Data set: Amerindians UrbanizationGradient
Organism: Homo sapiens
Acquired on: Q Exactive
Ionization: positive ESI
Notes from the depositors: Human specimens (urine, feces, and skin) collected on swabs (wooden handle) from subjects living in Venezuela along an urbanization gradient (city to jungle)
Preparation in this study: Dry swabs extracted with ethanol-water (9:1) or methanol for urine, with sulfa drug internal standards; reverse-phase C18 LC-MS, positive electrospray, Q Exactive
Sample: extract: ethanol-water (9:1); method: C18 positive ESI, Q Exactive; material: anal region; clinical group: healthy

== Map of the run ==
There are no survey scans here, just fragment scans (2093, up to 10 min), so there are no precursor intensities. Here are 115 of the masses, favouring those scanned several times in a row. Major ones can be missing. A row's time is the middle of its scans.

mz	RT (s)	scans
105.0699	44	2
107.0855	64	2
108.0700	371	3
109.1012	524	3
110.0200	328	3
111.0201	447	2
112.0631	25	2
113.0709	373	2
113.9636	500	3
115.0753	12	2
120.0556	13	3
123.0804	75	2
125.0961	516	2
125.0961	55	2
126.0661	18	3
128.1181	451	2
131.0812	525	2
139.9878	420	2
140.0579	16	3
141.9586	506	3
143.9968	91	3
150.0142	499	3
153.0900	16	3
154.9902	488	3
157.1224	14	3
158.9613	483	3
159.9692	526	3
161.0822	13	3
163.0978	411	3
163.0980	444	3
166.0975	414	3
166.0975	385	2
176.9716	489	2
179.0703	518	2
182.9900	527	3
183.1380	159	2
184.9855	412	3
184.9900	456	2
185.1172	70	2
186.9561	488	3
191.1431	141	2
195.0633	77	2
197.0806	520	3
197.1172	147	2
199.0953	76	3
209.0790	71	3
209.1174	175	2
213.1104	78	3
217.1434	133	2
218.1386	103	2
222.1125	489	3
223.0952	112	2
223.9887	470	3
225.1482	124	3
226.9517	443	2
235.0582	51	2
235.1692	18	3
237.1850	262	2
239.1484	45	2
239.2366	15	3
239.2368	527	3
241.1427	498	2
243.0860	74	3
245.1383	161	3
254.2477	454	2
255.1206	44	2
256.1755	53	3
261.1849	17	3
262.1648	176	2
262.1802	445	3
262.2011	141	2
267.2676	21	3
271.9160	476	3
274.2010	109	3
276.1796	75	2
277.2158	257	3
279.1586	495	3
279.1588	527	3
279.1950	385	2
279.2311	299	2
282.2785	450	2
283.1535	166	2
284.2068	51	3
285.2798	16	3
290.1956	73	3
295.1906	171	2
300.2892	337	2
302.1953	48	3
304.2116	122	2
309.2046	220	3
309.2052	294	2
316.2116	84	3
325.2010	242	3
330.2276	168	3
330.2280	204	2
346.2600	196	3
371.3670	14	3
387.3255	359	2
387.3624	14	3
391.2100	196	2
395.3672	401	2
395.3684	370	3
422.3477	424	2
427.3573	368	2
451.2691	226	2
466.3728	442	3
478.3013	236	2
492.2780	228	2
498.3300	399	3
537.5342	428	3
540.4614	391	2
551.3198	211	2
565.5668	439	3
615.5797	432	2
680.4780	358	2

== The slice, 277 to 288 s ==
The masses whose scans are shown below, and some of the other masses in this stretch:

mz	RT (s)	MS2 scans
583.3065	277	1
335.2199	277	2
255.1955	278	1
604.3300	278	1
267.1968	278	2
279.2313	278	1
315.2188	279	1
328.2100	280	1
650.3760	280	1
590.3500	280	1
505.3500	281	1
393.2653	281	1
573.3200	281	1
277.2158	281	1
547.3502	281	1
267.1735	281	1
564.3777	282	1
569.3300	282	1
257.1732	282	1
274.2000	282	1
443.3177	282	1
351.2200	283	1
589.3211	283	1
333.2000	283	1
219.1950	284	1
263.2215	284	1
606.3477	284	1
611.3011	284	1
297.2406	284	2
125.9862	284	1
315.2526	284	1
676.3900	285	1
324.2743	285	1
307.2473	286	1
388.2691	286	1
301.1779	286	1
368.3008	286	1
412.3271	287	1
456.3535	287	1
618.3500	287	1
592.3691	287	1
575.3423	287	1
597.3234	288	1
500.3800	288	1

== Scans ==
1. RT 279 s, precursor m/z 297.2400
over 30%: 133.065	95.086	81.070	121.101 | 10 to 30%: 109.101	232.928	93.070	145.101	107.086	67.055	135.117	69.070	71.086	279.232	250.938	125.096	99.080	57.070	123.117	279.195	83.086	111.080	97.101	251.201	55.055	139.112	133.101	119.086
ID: Tentative formulas, best first: C16H34NaO3+ 0.16. Small ions: 97.101 C7H13+, 95.086 C7H11+, 93.070 C7H9+, 83.086 C6H11+, 81.070 C6H9+, 71.086 C5H11+, 69.070 C5H9+, 67.055 C5H7+, 57.070 C4H9+, 55.055 C4H7+.

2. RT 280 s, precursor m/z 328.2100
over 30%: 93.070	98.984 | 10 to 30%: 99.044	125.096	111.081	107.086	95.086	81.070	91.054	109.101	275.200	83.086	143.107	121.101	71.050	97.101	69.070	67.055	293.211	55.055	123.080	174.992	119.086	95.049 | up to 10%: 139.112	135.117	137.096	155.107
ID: Ion C17H30NO5+, likely [M+NH4]+ of C17H26O5; structure open.
Peak assignments:
  55.055 C4H7+
  67.055 C5H7+
  69.070 C5H9+
  71.050 C4H7O+
  81.070 C6H9+
  83.086 C6H11+
  91.054 C7H7+
  93.070 C7H9+
  95.049 C6H7O+
  95.086 C7H11+
  97.101 C7H13+
  99.044 C5H7O2+
  107.086 C8H11+
  109.101 C8H13+
  111.081 C7H11O+
  119.086 C9H11+
  135.117 C10H15+
  137.096 C9H13O+
  139.112 C9H15O+
  143.107 C8H15O2+
  155.107 C9H15O2+

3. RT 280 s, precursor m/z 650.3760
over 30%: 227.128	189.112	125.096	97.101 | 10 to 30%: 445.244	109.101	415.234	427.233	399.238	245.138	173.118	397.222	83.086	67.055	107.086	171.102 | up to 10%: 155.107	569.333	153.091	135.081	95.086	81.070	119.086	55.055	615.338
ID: Tentative composition C31H56NO13+.
Peak assignments:
  55.055 C4H7+
  67.055 C5H7+
  81.070 C6H9+
  83.086 C6H11+
  95.086 C7H11+
  97.101 C7H13+
  107.086 C8H11+
  109.101 C8H13+
  119.086 C9H11+
  135.081 C9H11O+
  153.091 C9H13O2+
  155.107 C9H15O2+
  171.102 C9H15O3+
  173.118 C9H17O3+
  189.112 C9H17O4+
  227.128 C12H19O4+
  245.138 C12H21O5+
  397.222 C21H33O7+
  399.238 C21H35O7+
  415.234 C21H35O8+
  427.233 C22H35O8+
  445.244 C22H37O9+
  569.333 C30H49O10+
  615.338 C31H51O12+ (H2O + NH3 lost)

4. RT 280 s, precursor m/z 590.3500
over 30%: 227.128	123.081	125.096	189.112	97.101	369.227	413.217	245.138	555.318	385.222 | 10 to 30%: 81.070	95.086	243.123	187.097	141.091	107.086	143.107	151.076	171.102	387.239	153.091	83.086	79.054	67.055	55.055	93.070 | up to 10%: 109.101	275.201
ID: Tentative composition C29H52NO11+.
Peak assignments:
  55.055 C4H7+
  67.055 C5H7+
  79.054 C6H7+
  81.070 C6H9+
  83.086 C6H11+
  93.070 C7H9+
  95.086 C7H11+
  97.101 C7H13+
  107.086 C8H11+
  109.101 C8H13+
  141.091 C8H13O2+
  143.107 C8H15O2+
  151.076 C9H11O2+
  153.091 C9H13O2+
  171.102 C9H15O3+
  187.097 C9H15O4+
  189.112 C9H17O4+
  227.128 C12H19O4+
  243.123 C12H19O5+
  245.138 C12H21O5+
  275.201 C18H27O2+
  369.227 C20H33O6+
  385.222 C20H33O7+
  387.239 C20H35O7+
  413.217 C21H33O8+
  555.318 C29H47O10+ (H2O + NH3 lost)

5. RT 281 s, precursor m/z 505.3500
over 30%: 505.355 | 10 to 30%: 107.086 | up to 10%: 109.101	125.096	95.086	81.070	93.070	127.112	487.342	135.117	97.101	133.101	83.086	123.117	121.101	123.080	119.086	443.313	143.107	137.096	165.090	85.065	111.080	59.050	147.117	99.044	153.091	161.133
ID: Tentative composition C30H49O6+. This scan alone may not settle the call.
Peak assignments:
  59.050 C3H7O+
  81.070 C6H9+
  83.086 C6H11+
  85.065 C5H9O+
  93.070 C7H9+
  95.086 C7H11+
  97.101 C7H13+
  99.044 C5H7O2+
  107.086 C8H11+
  109.101 C8H13+
  111.080 C7H11O+
  119.086 C9H11+
  123.117 C9H15+
  127.112 C8H15O+
  135.117 C10H15+
  137.096 C9H13O+
  143.107 C8H15O2+
  147.117 C11H15+
  153.091 C9H13O2+
  161.133 C12H17+
  487.342 C30H47O5+ (H2O lost)
  505.355 C30H49O6+ precursor

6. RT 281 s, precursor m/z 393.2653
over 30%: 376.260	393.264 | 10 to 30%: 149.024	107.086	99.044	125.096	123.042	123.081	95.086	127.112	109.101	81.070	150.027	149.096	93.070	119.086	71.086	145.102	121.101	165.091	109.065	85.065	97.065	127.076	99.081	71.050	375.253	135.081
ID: Tentative composition C23H37O5+.
Peak assignments:
  71.050 C4H7O+
  71.086 C5H11+
  81.070 C6H9+
  85.065 C5H9O+
  93.070 C7H9+
  95.086 C7H11+
  97.065 C6H9O+
  99.044 C5H7O2+
  99.081 C6H11O+
  107.086 C8H11+
  109.065 C7H9O+
  109.101 C8H13+
  119.086 C9H11+
  127.076 C7H11O2+
  127.112 C8H15O+
  135.081 C9H11O+
  145.102 C11H13+
  149.024 C8H5O3+
  149.096 C10H13O+
  165.091 C10H13O2+
  375.253 C23H35O4+ (H2O lost)
  376.260 C23H36O4+•
  393.264 C23H37O5+ precursor

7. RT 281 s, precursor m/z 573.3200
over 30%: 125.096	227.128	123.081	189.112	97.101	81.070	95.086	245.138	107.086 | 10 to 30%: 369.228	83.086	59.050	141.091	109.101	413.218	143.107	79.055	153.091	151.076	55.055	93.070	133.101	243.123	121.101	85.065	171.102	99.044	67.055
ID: Tentative formulas, best first: C29H50O9P+ 0.32; C36H45O6+ 0.24. Small ions: 171.102 C9H15O3+, 143.107 C8H15O2+, 141.091 C8H13O2+, 109.101 C8H13+, 107.086 C8H11+, 99.044 C5H7O2+, 97.101 C7H13+, 95.086 C7H11+, 93.070 C7H9+, 85.065 C5H9O+, 83.086 C6H11+, 81.070 C6H9+, 79.055 C6H7+, 67.055 C5H7+, 59.050 C3H7O+, 55.055 C4H7+.

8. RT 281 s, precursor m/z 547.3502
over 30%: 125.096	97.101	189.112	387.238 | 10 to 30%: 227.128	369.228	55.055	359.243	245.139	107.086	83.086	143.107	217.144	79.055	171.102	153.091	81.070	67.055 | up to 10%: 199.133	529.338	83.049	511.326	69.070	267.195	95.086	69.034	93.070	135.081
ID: Ion C28H51O10+, likely [M+H]+ of C28H50O10; structure open.
Peak assignments:
  55.055 C4H7+
  67.055 C5H7+
  69.034 C4H5O+
  69.070 C5H9+
  79.055 C6H7+
  81.070 C6H9+
  83.049 C5H7O+
  83.086 C6H11+
  93.070 C7H9+
  95.086 C7H11+
  97.101 C7H13+
  107.086 C8H11+
  135.081 C9H11O+
  143.107 C8H15O2+
  153.091 C9H13O2+
  171.102 C9H15O3+
  189.112 C9H17O4+
  199.133 C11H19O3+
  217.144 C11H21O4+
  227.128 C12H19O4+
  245.139 C12H21O5+
  267.195 C16H27O3+
  359.243 C19H35O6+
  369.228 C20H33O6+
  387.238 C20H35O7+
  511.326 C28H47O8+ (2 H2O lost)
  529.338 C28H49O9+ (H2O lost)

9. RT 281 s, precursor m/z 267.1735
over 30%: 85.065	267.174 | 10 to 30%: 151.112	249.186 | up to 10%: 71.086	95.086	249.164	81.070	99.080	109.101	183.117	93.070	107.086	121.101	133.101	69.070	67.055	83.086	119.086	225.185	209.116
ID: Tentative composition C19H23O+.
Peak assignments:
  67.055 C5H7+
  69.070 C5H9+
  71.086 C5H11+
  81.070 C6H9+
  83.086 C6H11+
  85.065 C5H9O+
  93.070 C7H9+
  95.086 C7H11+
  99.080 C6H11O+
  107.086 C8H11+
  109.101 C8H13+
  119.086 C9H11+
  151.112 C10H15O+
  183.117 C14H15+ (C5H8O lost)
  249.164 C19H21+ (H2O lost)
  267.174 C19H23O+ precursor

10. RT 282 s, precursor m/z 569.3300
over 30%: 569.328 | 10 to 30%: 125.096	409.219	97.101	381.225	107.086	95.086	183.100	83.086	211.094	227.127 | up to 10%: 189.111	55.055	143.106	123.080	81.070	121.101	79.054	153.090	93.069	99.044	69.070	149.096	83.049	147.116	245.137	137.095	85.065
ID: Comes out with scan 8, and together they fit one molecule, C28H50O10, as [M+H]+ there and [M+Na]+ here. So this ion is probably C28H50NaO10+.
Peak assignments:
  55.055 C4H7+
  69.070 C5H9+
  79.054 C6H7+
  81.070 C6H9+
  83.049 C5H7O+
  83.086 C6H11+
  85.065 C5H9O+
  93.069 C7H9+
  95.086 C7H11+
  97.101 C7H13+
  99.044 C5H7O2+
  107.086 C8H11+
  137.095 C9H13O+
  143.106 C8H15O2+
  149.096 C10H13O+
  153.090 C9H13O2+
  183.100 C8H16NaO3+
  189.111 C9H17O4+
  211.094 C9H16NaO4+
  227.127 C12H19O4+
  245.137 C10H22NaO5+
  381.225 C19H34NaO6+
  409.219 C20H34NaO7+
  569.328 C28H50NaO10+ precursor

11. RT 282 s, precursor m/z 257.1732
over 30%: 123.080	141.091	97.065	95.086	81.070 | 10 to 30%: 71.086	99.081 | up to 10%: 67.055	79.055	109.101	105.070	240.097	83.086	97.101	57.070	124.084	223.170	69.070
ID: Ion C14H25O4+, likely [M+H]+ of C14H24O4; structure open.
Peak assignments:
  57.070 C4H9+
  67.055 C5H7+
  69.070 C5H9+
  71.086 C5H11+
  79.055 C6H7+
  81.070 C6H9+
  83.086 C6H11+
  95.086 C7H11+
  97.065 C6H9O+
  97.101 C7H13+
  99.081 C6H11O+
  105.070 C8H9+
  109.101 C8H13+
  141.091 C8H13O2+

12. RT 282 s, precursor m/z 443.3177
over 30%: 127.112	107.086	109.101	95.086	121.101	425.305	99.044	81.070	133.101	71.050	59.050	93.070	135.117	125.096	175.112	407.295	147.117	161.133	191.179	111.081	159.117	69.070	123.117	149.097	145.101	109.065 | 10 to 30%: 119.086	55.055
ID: Tentative composition C28H43O4+. This scan alone may not settle the call.
Peak assignments:
  55.055 C4H7+
  59.050 C3H7O+
  69.070 C5H9+
  71.050 C4H7O+
  81.070 C6H9+
  93.070 C7H9+
  95.086 C7H11+
  99.044 C5H7O2+
  107.086 C8H11+
  109.065 C7H9O+
  109.101 C8H13+
  111.081 C7H11O+
  119.086 C9H11+
  123.117 C9H15+
  127.112 C8H15O+
  135.117 C10H15+
  145.101 C11H13+
  147.117 C11H15+
  149.097 C10H13O+
  159.117 C12H15+
  161.133 C12H17+
  175.112 C12H15O+
  191.179 C14H23+
  407.295 C28H39O2+ (2 H2O lost)
  425.305 C28H41O3+ (H2O lost)

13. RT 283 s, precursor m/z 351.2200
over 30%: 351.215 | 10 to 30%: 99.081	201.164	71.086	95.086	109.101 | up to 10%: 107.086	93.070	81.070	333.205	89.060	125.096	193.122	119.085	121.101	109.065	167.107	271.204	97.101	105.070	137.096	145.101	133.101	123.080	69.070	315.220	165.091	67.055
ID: Small ions: 145.101 C11H13+, 137.096 C9H13O+, 119.085 C9H11+, 109.101 C8H13+, 109.065 C7H9O+, 107.086 C8H11+, 105.070 C8H9+, 99.081 C6H11O+, 97.101 C7H13+, 95.086 C7H11+, 93.070 C7H9+, 89.060 C4H9O2+, 81.070 C6H9+, 71.086 C5H11+, 69.070 C5H9+, 67.055 C5H7+. Possible markers: 89.060 (polyethylene glycol unit).

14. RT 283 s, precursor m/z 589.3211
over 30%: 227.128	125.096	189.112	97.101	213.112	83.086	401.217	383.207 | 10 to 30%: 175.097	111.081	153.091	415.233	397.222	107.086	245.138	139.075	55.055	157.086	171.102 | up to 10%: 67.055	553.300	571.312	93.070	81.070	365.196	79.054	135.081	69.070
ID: Tentative composition C29H49O12+.
Peak assignments:
  55.055 C4H7+
  67.055 C5H7+
  69.070 C5H9+
  79.054 C6H7+
  81.070 C6H9+
  83.086 C6H11+
  93.070 C7H9+
  97.101 C7H13+
  107.086 C8H11+
  111.081 C7H11O+
  135.081 C9H11O+
  139.075 C8H11O2+
  153.091 C9H13O2+
  157.086 C8H13O3+
  171.102 C9H15O3+
  175.097 C8H15O4+
  189.112 C9H17O4+
  213.112 C11H17O4+
  227.128 C12H19O4+
  245.138 C12H21O5+
  365.196 C20H29O6+
  383.207 C20H31O7+
  397.222 C21H33O7+
  401.217 C20H33O8+
  415.233 C21H35O8+
  553.300 C29H45O10+ (2 H2O lost)
  571.312 C29H47O11+ (H2O lost)

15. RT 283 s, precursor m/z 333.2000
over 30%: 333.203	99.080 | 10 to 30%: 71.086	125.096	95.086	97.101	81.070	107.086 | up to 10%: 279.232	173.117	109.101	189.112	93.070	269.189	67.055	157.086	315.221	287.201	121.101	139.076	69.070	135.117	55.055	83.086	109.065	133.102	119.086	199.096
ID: Small ions: 135.117 C10H15+, 119.086 C9H11+, 109.101 C8H13+, 109.065 C7H9O+, 107.086 C8H11+, 99.080 C6H11O+, 97.101 C7H13+, 95.086 C7H11+, 93.070 C7H9+, 83.086 C6H11+, 81.070 C6H9+, 71.086 C5H11+, 69.070 C5H9+, 67.055 C5H7+, 55.055 C4H7+.

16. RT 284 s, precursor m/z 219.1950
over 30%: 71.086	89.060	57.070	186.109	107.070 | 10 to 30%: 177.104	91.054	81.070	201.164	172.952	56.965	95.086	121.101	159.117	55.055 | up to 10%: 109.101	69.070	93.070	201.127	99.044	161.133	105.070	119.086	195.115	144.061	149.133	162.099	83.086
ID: Ion C12H27O3+, likely [M+H]+ of C12H26O3; structure open.
Peak assignments:
  55.055 C4H7+
  57.070 C4H9+
  69.070 C5H9+
  71.086 C5H11+
  81.070 C6H9+
  83.086 C6H11+
  93.070 C7H9+
  95.086 C7H11+
  107.070 C4H11O3+
  109.101 C8H13+
  149.133 C11H17+
Structure candidates for C12H26O3 [M+H]+, most likely first:
  2-(2-octoxyethoxy)ethanol, CCCCCCCCOCCOCCO, p=10%
  none of these, p=90%

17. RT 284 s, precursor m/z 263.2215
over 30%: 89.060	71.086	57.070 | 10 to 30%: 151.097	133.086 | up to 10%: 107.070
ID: [M+H]+ of C14H30O4, probably 2-[2-(2-octoxyethoxy)ethoxy]ethanol, CCCCCCCCOCCOCCOCCO.
Peak assignments:
  57.070 C4H9+ (piece *CCCC)
  71.086 C5H11+ (piece *CCCCC)
  107.070 C4H11O3+ (piece *OCCOCCO)
  151.097 C6H15O4+ (piece *OCCOCCOCCO)
Structure candidates for C14H30O4 [M+H]+, most likely first:
  2-[2-(2-octoxyethoxy)ethoxy]ethanol, CCCCCCCCOCCOCCOCCO, p=71%
  2-[2-[2-(2-ethylhexoxy)ethoxy]ethoxy]ethanol, CCCCC(CC)COCCOCCOCCO, p=4%
  none of these, p=25%

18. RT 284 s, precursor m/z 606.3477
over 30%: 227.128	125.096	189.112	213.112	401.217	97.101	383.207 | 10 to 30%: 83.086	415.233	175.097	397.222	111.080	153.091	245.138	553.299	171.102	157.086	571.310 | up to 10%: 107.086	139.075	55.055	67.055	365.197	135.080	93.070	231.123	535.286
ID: Tentative composition C29H52NO12+.
Peak assignments:
  55.055 C4H7+
  67.055 C5H7+
  83.086 C6H11+
  93.070 C7H9+
  97.101 C7H13+
  107.086 C8H11+
  111.080 C7H11O+
  135.080 C9H11O+
  139.075 C8H11O2+
  153.091 C9H13O2+
  157.086 C8H13O3+
  171.102 C9H15O3+
  175.097 C8H15O4+
  189.112 C9H17O4+
  213.112 C11H17O4+
  227.128 C12H19O4+
  231.123 C11H19O5+
  245.138 C12H21O5+
  383.207 C20H31O7+
  397.222 C21H33O7+
  401.217 C20H33O8+
  415.233 C21H35O8+
  553.299 C29H45O10+ (2 H2O + NH3 lost)
  571.310 C29H47O11+ (H2O + NH3 lost)

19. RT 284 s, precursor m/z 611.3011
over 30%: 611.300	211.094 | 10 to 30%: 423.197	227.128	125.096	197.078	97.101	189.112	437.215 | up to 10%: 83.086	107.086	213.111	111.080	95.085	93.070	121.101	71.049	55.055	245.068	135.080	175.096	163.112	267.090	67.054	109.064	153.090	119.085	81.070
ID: Small ions: 119.085 C9H11+, 111.080 C7H11O+, 107.086 C8H11+, 97.101 C7H13+, 95.085 C7H11+, 93.070 C7H9+, 83.086 C6H11+, 81.070 C6H9+, 71.049 C4H7O+, 67.054 C5H7+, 55.055 C4H7+.

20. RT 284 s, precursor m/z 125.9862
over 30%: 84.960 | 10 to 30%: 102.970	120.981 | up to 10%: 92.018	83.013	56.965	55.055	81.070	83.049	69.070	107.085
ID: Reads as calcium adduct ion (CaC3H4NO2+).

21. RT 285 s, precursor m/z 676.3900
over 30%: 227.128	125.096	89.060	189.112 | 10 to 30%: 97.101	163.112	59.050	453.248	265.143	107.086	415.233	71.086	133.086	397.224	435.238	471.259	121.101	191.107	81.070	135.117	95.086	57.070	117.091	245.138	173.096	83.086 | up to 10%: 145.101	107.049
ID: Ion C33H58NO13+, likely [M+NH4]+ of C33H54O13; structure open. This scan alone may not settle the call.
Peak assignments:
  57.070 C4H9+
  59.050 C3H7O+
  71.086 C5H11+
  81.070 C6H9+
  83.086 C6H11+
  89.060 C4H9O2+
  95.086 C7H11+
  97.101 C7H13+
  107.049 C7H7O+
  107.086 C8H11+
  117.091 C6H13O2+
  135.117 C10H15+
  145.101 C11H13+
  163.112 C11H15O+
  173.096 C12H13O+
  189.112 C9H17O4+
  191.107 C12H15O2+
  227.128 C12H19O4+
  245.138 C12H21O5+
  265.143 C15H21O4+
  397.224 C21H33O7+
  415.233 C21H35O8+
  453.248 C24H37O8+
  471.259 C24H39O9+

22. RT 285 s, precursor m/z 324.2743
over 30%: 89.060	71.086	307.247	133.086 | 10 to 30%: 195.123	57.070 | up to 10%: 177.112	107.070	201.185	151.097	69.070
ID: Tentatively CCCCCCCCOCCOCCOCCOCCO (C16H34O5, [M+NH4]+).
Peak assignments:
  57.070 C4H9+
  69.070 C5H9+
  71.086 C5H11+
  89.060 C4H9O2+
  107.070 C4H11O3+
  151.097 C6H15O4+
  177.112 C8H17O4+
  195.123 C8H19O5+
  307.247 C16H35O5+ (NH3 lost)
Structure candidates for C16H34O5 [M+NH4]+, most likely first:
  CCCCCCCCOCCOCCOCCOCCO, p=65%
  none of these, p=35%

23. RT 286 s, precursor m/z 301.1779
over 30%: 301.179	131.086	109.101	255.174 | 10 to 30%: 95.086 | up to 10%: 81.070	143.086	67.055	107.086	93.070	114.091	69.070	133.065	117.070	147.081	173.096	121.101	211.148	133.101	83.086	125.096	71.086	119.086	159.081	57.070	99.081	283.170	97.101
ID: Comes out with scan 17, and together they fit one molecule, C14H30O4, as [M+H]+ there and [M+K]+ here. Going by this scan only: Tentatively Angustanoic acid G, CC(=O)c1ccc2c(c1)CCC1C(C)(C(=O)O)CCCC21C or a related isomer (C19H24O3, [M+H]+).
Peak assignments:
  57.070 C4H9+
  67.055 C5H7+
  69.070 C5H9+
  71.086 C5H11+
  81.070 C6H9+
  83.086 C6H11+
  93.070 C7H9+
  95.086 C7H11+
  97.101 C7H13+
  99.081 C6H11O+
  107.086 C8H11+
  109.101 C8H13+
  117.070 C9H9+
  119.086 C9H11+
  131.086 C10H11+
  133.065 C9H9O+
  143.086 C11H11+
  147.081 C10H11O+
  159.081 C11H11O+
  173.096 C12H13O+
  211.148 C16H19+ (C3H6O3 lost)
  255.174 C18H23O+ (CH2O2 lost)
  283.170 C19H23O2+ (H2O lost)
  301.179 C19H25O3+ precursor
Structure candidates for C19H24O3 [M+H]+, most likely first:
  Angustanoic acid G, CC(=O)c1ccc2c(c1)CCC1C(C)(C(=O)O)CCCC21C, p=38%
  none of these, p=62%

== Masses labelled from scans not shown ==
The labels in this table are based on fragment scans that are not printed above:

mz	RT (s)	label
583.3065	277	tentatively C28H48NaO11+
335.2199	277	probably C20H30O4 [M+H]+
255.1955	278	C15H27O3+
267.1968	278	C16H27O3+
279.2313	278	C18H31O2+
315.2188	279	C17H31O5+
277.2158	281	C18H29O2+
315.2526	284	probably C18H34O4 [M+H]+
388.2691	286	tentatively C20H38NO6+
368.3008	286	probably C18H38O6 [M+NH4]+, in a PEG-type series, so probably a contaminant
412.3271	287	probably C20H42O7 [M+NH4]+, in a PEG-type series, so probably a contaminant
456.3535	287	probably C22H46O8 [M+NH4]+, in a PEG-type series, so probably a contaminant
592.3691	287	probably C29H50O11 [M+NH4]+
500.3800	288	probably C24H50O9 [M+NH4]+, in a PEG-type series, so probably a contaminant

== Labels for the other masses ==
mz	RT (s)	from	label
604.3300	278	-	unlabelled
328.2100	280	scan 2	probably C17H26O5 [M+NH4]+
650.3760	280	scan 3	tentatively C31H56NO13+
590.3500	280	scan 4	tentatively C29H52NO11+
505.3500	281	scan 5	tentatively C30H49O6+
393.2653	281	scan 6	tentatively C23H37O5+
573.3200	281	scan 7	unlabelled
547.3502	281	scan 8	probably C28H50O10 [M+H]+
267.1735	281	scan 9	tentatively C19H23O+
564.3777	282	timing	probably [M+NH4]+ of the molecule that gives 547.3502 (C28H50O10)
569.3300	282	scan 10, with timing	probably [M+Na]+ of the molecule that gives 547.3502 (C28H50O10)
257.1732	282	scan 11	probably C14H24O4 [M+H]+
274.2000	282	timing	probably [M+NH4]+ of the molecule that gives 257.1732 (C14H24O4)
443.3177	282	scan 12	tentatively C28H43O4+
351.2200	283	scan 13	unlabelled
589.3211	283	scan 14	tentatively C29H49O12+
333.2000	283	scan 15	unlabelled
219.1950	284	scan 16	probably C12H26O3 [M+H]+
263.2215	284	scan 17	likely 2-[2-(2-octoxyethoxy)ethoxy]ethanol, C14H30O4 [M+H]+, usually a lab contaminant
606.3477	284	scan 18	tentatively C29H52NO12+
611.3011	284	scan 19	unlabelled
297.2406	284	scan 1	unlabelled
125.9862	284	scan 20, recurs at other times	probably a calcium adduct ion (perhaps background, or a peak's tail)
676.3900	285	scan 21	probably C33H54O13 [M+NH4]+
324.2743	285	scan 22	tentatively CCCCCCCCOCCOCCOCCOCCO, C16H34O5 [M+NH4]+, usually a lab contaminant
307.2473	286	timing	probably [M+H]+ of the molecule that gives 324.2743 (tentatively CCCCCCCCOCCOCCOCCOCCO), usually a lab contaminant
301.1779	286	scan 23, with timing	tentatively Angustanoic acid G or an isomer, C19H24O3 [M+H]+, though it may just be [M+K]+ of the molecule that gives 263.2215 (likely 2-[2-(2-octoxyethoxy)ethoxy]ethanol), usually a lab contaminant
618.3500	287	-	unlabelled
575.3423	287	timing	probably [M+H]+ of the molecule that gives 592.3691 (C29H50O11)
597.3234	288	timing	probably [M+Na]+ of the molecule that gives 592.3691 (C29H50O11)

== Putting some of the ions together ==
- At 281 s, 3 masses probably come from one molecule, C28H50O10: 547.3502 [M+H]+, 569.3300 [M+Na]+ and 564.3777 [M+NH4]+.
- At 282 s, 2 masses probably come from one molecule, C14H24O4: 257.1732 [M+H]+ and 274.2000 [M+NH4]+.
- At 285 s, 2 masses probably come from one molecule, tentatively CCCCCCCCOCCOCCOCCOCCO (C16H34O5), usually a lab contaminant: 324.2743 [M+NH4]+ and 307.2473 [M+H]+.
- At 287 s, 3 masses probably come from one molecule, C29H50O11: 592.3691 [M+NH4]+, 575.3423 [M+H]+ and 597.3234 [M+Na]+.